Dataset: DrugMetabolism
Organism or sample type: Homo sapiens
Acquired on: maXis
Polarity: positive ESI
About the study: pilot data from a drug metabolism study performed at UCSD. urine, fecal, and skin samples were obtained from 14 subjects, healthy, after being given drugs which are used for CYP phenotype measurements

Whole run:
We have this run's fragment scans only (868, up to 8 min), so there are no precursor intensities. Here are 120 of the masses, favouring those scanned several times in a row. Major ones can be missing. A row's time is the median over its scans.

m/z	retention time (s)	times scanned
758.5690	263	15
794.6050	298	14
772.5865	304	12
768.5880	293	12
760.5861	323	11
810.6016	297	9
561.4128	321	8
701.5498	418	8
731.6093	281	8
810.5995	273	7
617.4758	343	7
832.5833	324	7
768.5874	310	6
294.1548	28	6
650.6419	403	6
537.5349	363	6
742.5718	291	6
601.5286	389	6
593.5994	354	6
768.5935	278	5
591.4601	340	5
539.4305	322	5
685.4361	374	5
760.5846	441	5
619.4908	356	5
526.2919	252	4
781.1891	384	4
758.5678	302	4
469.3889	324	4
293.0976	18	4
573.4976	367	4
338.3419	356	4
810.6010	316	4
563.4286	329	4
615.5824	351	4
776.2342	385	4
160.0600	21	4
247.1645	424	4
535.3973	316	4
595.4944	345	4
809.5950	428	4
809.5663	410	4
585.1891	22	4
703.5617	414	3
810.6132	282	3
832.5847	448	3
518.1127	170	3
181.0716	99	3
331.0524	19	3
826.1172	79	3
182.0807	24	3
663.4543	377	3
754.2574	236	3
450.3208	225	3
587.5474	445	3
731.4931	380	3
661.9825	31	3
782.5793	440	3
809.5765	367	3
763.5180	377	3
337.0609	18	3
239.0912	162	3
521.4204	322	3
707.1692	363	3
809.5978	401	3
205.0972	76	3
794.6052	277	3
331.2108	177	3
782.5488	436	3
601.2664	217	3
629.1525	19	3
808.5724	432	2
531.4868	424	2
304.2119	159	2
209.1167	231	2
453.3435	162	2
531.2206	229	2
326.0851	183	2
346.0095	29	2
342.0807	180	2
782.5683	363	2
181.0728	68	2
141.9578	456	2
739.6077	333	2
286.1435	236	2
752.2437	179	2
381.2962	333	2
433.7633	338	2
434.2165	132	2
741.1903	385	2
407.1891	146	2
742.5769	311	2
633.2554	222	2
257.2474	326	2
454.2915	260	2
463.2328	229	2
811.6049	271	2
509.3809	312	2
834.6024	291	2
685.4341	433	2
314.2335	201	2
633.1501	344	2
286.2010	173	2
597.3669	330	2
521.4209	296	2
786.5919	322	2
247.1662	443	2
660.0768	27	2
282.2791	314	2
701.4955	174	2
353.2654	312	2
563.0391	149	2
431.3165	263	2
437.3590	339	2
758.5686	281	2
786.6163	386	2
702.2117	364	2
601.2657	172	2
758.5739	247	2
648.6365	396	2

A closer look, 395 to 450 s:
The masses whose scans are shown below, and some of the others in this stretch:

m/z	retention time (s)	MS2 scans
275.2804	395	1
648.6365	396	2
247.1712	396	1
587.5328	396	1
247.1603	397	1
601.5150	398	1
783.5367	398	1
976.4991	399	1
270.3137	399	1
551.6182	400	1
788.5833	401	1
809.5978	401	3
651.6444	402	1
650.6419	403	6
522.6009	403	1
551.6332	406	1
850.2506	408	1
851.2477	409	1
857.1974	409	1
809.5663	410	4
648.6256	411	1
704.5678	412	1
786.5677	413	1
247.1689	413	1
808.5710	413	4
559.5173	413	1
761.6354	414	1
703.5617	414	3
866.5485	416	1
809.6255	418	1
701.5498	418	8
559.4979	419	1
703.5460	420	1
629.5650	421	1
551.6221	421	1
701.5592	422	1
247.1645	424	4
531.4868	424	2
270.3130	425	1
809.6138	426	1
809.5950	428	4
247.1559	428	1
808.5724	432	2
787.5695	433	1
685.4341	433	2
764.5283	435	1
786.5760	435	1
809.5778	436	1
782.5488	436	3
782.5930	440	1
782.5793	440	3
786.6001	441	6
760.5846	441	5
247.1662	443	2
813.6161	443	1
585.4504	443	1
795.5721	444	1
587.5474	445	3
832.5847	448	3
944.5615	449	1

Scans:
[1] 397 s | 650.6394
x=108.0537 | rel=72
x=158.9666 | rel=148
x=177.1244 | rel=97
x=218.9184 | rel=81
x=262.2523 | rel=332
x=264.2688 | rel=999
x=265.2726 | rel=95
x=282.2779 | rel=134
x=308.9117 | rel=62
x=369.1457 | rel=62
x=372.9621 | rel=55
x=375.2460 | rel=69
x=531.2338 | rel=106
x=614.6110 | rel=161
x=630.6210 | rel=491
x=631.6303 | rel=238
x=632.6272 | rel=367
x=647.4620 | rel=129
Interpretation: C42H84NO3+; most likely C42H83NO3 as [M+H]+. No structure assigned. Class: Sphingolipids.
Peaks:
  262.2523 C18H32N+
  264.2688 C18H34N+
  282.2779 C18H36NO+
  632.6272 C42H82NO2+

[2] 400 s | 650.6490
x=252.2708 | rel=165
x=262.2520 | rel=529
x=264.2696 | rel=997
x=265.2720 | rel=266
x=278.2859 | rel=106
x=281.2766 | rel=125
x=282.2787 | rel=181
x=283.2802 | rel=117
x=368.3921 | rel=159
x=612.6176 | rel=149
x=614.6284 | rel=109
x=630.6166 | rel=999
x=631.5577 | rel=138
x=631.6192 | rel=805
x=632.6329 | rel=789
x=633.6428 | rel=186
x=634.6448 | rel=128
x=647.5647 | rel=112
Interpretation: Composition C42H84NO3+; not identified further.
Peaks:
  262.2520 C18H32N+
  264.2696 C18H34N+
  278.2859 C19H36N+
  282.2787 C18H36NO+
  632.6329 C42H82NO2+

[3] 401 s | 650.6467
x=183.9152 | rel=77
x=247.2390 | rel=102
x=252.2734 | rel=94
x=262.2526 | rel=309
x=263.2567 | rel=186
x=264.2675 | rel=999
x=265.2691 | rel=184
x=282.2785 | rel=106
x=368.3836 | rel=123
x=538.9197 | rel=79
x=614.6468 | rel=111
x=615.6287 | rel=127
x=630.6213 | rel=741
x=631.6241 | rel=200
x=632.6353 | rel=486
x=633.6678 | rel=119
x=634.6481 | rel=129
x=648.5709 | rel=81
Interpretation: Fragments are those of a ceramide. Mass fits Cer 42:1;O2, C42H83NO3, as [M+H]+.
Peaks:
  247.2390 C18H31+
  262.2526 C18H32N+
  264.2675 C18H34N+
  282.2785 C18H36NO+
  368.3836 C24H50NO+
  632.6353 C42H82NO2+

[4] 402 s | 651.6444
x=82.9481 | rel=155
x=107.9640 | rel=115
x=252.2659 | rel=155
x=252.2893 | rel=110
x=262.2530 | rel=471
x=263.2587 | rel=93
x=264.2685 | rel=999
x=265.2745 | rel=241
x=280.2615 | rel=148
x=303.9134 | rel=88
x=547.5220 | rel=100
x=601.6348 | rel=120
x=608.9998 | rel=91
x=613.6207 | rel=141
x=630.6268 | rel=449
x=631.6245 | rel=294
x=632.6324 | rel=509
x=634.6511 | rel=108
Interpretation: A weak lead: Cer 42:1;O2, C42H83NO3, [M+H]+. What was isolated is the M+1 isotope of that ion.

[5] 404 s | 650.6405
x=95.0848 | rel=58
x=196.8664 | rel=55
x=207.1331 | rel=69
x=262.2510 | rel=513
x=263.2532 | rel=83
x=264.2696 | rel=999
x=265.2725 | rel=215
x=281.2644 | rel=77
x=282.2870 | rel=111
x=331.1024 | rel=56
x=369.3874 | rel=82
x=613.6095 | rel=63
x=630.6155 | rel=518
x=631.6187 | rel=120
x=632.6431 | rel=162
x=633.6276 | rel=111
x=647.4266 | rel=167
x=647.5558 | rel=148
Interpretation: Probably Cer 42:1;O2, C42H83NO3, as [M+H]+.

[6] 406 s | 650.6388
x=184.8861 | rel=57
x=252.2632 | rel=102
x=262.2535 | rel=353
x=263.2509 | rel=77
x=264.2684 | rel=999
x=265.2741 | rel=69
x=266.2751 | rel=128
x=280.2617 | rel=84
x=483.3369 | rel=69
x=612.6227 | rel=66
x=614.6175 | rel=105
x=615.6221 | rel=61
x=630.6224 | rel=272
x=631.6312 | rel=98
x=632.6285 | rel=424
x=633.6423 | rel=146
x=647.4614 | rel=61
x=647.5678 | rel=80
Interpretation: C42H84NO3+; most likely C42H83NO3 as [M+H]+. No structure assigned. Class: Sphingolipids.
Peaks:
  262.2535 C18H32N+
  264.2684 C18H34N+
  280.2617 C18H34NO+
  612.6227 C39H82NO3+
  614.6175 C42H80NO+
  632.6285 C42H82NO2+

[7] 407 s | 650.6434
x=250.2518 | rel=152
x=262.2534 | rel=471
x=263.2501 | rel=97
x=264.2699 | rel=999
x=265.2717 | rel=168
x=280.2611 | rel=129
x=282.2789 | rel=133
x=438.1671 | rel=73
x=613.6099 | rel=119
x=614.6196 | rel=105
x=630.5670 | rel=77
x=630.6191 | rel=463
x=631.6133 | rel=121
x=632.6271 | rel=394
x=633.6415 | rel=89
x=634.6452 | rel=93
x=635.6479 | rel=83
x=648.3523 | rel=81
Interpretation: ceramide; Cer 42:1;O2; C42H83NO3; [M+H]+.
Peaks:
  250.2518 C17H32N+
  262.2534 C18H32N+
  264.2699 C18H34N+
  280.2611 C18H34NO+
  282.2789 C18H36NO+
  614.6196 C42H80NO+
  632.6271 C42H82NO2+

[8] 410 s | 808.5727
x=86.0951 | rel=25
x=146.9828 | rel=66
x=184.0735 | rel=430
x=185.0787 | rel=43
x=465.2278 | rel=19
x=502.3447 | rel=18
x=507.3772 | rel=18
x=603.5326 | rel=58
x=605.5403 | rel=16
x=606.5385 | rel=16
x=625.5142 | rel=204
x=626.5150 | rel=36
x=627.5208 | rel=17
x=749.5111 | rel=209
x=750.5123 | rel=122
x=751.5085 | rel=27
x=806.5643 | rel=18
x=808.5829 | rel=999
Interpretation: Ion formula probably C42H83NO11P+. A better scan would help confirm this.
Chance of each structure:
  CCCCCCCCCCCCCCCC(=O)OCC(COP(=O)([O-])OCC[N+](C)(C)C)OC(=O)CCCCCCCC1OOC(CCCCCCCC)O1 as [M+H]+ 0.19
  CCCCCCCCCCCCCCCC(=O)OCC(COP(=O)(O)OCC[N+](C)(C)C)OC(=O)CCCCCCCC1OOOC1CCCCCCCC as [M]+ 0.17
  something else 0.64
Peaks:
  86.0951 C5H12N+
  146.9828 C4H4O4P+
  502.3447 C23H53NO8P+
  507.3772 C27H56O6P+
  603.5326 C39H71O4+
  751.5085 C39H76O11P+

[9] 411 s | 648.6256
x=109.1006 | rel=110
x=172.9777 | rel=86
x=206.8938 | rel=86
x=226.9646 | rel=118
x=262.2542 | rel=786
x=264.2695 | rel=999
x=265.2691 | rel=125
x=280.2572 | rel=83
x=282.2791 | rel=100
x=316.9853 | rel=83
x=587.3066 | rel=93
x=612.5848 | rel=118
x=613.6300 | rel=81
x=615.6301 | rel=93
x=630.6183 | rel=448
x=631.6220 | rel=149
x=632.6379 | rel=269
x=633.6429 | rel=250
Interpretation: Level 3: Cer 42:2;O2 | C42H81NO3 | [M+H]+.
Peaks:
  109.1006 C8H13+
  262.2542 C18H32N+
  264.2695 C18H34N+
  282.2791 C18H36NO+
  630.6183 C42H80NO2+

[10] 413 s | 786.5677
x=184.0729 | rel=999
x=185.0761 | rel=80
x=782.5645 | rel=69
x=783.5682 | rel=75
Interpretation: Ion formula probably C43H81NO9P+.

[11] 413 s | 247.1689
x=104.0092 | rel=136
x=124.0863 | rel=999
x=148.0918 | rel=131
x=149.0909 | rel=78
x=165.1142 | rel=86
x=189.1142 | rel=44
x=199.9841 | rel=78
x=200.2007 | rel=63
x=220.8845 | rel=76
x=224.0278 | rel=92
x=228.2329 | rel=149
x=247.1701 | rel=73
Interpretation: Ion formula probably C12H19N6+. A better scan would help confirm this.
Peaks:
  124.0863 C6H10N3+
  165.1142 C8H13N4+
  189.1142 C10H13N4+

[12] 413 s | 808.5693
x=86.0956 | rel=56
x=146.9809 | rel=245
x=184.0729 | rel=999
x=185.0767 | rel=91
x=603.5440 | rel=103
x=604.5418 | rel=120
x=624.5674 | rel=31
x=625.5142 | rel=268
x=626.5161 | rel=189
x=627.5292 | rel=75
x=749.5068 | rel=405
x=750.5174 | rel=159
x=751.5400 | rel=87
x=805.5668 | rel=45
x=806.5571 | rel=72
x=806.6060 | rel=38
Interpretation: Ion formula probably C42H83NO11P+. A better scan would help confirm this.
Chance of each structure:
  CCCCCCCCCCCCCCCC(=O)OCC(COP(=O)([O-])OCC[N+](C)(C)C)OC(=O)CCCCCCCC1OOC(CCCCCCCC)O1 as [M+H]+ 0.19
  CCCCCCCCCCCCCCCC(=O)OCC(COP(=O)(O)OCC[N+](C)(C)C)OC(=O)CCCCCCCC1OOOC1CCCCCCCC as [M]+ 0.17
  something else 0.64
Peaks:
  86.0956 C5H12N+
  603.5440 C36H76O4P+
  604.5418 C35H75NO4P+
  750.5174 C39H77NO10P+
  751.5400 C40H80O10P+

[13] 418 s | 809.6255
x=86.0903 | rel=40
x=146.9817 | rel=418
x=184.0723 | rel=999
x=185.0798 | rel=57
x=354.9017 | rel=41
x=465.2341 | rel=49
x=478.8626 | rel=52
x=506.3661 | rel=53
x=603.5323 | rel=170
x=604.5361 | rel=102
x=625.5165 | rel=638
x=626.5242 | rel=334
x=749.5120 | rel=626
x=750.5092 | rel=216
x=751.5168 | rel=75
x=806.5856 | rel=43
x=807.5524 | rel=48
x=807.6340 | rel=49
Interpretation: Ion formula probably C47H87NO7P+. What was isolated is the M+1 isotope of that ion.

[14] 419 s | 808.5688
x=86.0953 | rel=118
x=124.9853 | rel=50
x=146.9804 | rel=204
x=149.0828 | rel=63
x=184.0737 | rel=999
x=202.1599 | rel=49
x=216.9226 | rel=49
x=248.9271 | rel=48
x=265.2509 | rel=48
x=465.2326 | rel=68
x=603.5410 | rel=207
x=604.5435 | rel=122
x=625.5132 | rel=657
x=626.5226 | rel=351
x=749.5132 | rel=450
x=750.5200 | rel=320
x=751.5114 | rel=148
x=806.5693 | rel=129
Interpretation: C42H83NO11P+; most likely C42H82NO11P as [M+H]+. No structure assigned. Class: Glycerophospholipids.
Chance of each structure:
  CCCCCCCCCCCCCCCC(=O)OCC(COP(=O)([O-])OCC[N+](C)(C)C)OC(=O)CCCCCCCC1OOC(CCCCCCCC)O1 as [M+H]+ 0.29
  CCCCCCCCCCCCCCCC(=O)OCC(COP(=O)(O)OCC[N+](C)(C)C)OC(=O)CCCCCCCC1OOOC1CCCCCCCC as [M]+ 0.27
  something else 0.44
Peaks:
  86.0953 C5H12N+
  202.1599 C14H20N+
  265.2509 C18H33O+
  626.5226 C37H73NO4P+
  750.5200 C39H77NO10P+
  751.5114 C39H76O11P+

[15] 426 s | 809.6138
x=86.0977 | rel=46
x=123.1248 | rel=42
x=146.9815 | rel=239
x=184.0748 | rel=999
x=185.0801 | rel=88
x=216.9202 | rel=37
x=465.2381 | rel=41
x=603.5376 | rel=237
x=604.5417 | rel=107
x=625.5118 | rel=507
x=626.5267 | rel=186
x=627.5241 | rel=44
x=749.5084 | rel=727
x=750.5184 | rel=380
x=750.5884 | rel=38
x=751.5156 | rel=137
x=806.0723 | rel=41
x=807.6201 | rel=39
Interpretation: Ion formula probably C46H86N2O7P+.

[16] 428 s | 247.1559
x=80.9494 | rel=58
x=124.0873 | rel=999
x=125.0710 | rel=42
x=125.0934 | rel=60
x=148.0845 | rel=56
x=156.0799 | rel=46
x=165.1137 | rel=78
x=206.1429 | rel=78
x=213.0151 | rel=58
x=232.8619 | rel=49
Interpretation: Tentative formulas, best first: C13H19N4O+, score 0.14. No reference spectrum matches.

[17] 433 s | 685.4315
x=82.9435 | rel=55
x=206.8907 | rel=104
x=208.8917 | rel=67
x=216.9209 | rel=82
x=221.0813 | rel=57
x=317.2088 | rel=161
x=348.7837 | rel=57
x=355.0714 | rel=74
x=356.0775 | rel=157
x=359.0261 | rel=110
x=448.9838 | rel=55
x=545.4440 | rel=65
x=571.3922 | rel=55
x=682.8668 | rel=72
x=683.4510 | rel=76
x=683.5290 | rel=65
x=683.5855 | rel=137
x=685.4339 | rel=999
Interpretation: Ion formula probably C42H63NaO4P+. Another ion of the same compound would help confirm this.

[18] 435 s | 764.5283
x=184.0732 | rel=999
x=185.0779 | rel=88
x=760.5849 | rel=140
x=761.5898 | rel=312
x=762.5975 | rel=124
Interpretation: Probably PE 38:6, C43H74NO8P, as [M+H]+. A better scan would help confirm this.

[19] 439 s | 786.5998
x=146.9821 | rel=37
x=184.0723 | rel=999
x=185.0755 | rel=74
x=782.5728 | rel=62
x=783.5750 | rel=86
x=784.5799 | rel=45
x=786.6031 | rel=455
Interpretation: Composition C44H85NO8P+; not identified further. Class: Glycerophospholipids.
Peaks:
  184.0723 C5H15NO4P+
  786.6031 C44H85NO8P+ (precursor)

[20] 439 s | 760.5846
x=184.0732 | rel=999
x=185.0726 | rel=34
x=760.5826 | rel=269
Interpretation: Fragments are those of a phosphatidylcholine. Mass fits PC 34:1, C42H82NO8P, as [M+H]+.

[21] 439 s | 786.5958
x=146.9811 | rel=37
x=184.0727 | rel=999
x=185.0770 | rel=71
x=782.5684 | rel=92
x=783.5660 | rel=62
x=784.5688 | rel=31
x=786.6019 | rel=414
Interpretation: Composition C44H85NO8P+; not identified further. A better scan would help confirm this.
Peaks:
  184.0727 C5H15NO4P+
  786.6019 C44H85NO8P+ (precursor)

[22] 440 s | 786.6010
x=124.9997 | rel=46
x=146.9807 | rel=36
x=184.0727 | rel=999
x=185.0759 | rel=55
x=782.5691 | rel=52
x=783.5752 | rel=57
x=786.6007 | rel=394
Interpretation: Composition C44H85NO8P+; not identified further. Class: Glycerophospholipids.
Peaks:
  124.9997 C2H6O4P+
  184.0727 C5H15NO4P+
  786.6007 C44H85NO8P+ (precursor)

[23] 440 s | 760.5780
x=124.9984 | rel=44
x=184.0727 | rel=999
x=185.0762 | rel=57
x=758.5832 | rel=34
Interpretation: C42H83NO8P+; most likely C42H82NO8P as [M+H]+. No structure assigned. Class: Glycerophospholipids.
Peaks:
  124.9984 C2H6O4P+
  184.0727 C5H15NO4P+

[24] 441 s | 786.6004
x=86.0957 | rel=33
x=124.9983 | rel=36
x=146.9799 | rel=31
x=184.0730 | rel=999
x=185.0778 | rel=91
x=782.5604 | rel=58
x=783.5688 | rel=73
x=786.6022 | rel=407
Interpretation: Composition C44H85NO8P+; not identified further. Class: Glycerophospholipids.

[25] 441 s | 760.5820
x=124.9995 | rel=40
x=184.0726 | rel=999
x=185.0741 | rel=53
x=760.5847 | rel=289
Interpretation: PC 34:1, C42H82NO8P, [M+H]+; phosphatidylcholine by its class-specific fragments.
Peaks:
  124.9995 C2H6O4P+
  184.0726 C5H15NO4P+
  760.5847 C42H83NO8P+ (precursor)

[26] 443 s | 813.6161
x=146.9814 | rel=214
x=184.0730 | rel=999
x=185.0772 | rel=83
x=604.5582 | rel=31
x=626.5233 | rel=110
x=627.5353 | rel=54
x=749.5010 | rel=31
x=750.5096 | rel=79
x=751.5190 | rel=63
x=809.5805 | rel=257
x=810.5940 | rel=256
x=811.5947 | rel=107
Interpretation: A weak lead: PC 38:3, C46H86NO8P, [M+H]+. What was isolated is the M+1 isotope of that ion.

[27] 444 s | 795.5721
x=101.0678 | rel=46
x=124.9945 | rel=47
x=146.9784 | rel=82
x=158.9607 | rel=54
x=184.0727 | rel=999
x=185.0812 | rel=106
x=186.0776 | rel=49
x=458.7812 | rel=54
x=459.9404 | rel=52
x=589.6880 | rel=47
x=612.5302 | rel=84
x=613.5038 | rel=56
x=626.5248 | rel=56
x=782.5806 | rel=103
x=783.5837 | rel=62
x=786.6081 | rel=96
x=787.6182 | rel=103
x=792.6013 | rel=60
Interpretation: Ion formula probably C45H81NO8P+. What was isolated is the M+1 isotope of that ion.

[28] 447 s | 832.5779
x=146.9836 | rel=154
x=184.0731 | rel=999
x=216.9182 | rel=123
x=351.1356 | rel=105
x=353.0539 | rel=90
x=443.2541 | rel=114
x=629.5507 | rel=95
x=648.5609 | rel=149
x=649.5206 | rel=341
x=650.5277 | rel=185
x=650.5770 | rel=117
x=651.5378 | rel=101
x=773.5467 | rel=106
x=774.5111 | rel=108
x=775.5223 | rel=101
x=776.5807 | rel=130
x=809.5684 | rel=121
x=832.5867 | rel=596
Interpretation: C48H83NO8P+; most likely C48H82NO8P as [M+H]+. No structure assigned. Class: Glycerophospholipids. A better scan would help confirm this.
Peaks:
  146.9836 C4H4O4P+
  353.0539 C19H14O5P+
  629.5507 C41H73O4+
  773.5467 C46H78O7P+
  774.5111 C44H73NO8P+
  775.5223 C45H76O8P+
  832.5867 C48H83NO8P+ (precursor)

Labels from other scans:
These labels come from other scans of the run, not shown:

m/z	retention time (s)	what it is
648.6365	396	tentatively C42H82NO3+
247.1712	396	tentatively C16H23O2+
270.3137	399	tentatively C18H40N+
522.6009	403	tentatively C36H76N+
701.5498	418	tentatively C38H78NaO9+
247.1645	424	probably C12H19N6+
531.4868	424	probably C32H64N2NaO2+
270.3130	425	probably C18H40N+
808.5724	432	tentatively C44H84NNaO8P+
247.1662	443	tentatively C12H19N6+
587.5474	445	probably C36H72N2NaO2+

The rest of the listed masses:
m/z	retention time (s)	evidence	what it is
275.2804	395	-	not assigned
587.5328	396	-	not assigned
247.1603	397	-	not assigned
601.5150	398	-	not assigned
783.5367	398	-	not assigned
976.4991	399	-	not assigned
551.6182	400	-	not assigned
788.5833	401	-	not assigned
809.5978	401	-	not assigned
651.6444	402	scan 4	perhaps an isotope peak of C42H84NO3+
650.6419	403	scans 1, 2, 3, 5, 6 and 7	Cer 42:1;O2, C42H83NO3 [M+H]+
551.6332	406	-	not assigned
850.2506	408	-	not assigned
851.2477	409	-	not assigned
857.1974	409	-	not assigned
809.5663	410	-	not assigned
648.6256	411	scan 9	Cer 42:2;O2, C42H81NO3 [M+H]+
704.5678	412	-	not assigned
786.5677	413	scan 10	tentatively C43H81NO9P+
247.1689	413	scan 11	tentatively C12H19N6+
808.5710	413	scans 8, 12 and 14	probably C42H82NO11P [M+H]+
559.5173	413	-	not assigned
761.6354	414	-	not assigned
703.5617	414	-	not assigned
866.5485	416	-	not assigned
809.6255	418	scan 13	perhaps an isotope peak of C47H87NO7P+
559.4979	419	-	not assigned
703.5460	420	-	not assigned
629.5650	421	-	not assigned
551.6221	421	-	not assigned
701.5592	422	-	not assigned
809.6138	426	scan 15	tentatively C46H86N2O7P+
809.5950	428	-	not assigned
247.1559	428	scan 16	not assigned
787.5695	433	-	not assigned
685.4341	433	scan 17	tentatively C42H63NaO4P+
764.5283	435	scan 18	likely PE 38:6, C43H74NO8P [M+H]+
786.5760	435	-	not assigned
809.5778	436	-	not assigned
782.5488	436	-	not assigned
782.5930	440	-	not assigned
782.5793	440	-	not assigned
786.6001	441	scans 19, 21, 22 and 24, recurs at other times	C44H85NO8P+ (perhaps background, or a peak's tail)
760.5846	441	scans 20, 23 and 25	PC 34:1, C42H82NO8P [M+H]+
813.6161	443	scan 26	perhaps an isotope peak of C46H87NO8P+
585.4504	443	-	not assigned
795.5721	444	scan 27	perhaps an isotope peak of C45H81NO8P+
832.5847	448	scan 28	probably C48H82NO8P [M+H]+
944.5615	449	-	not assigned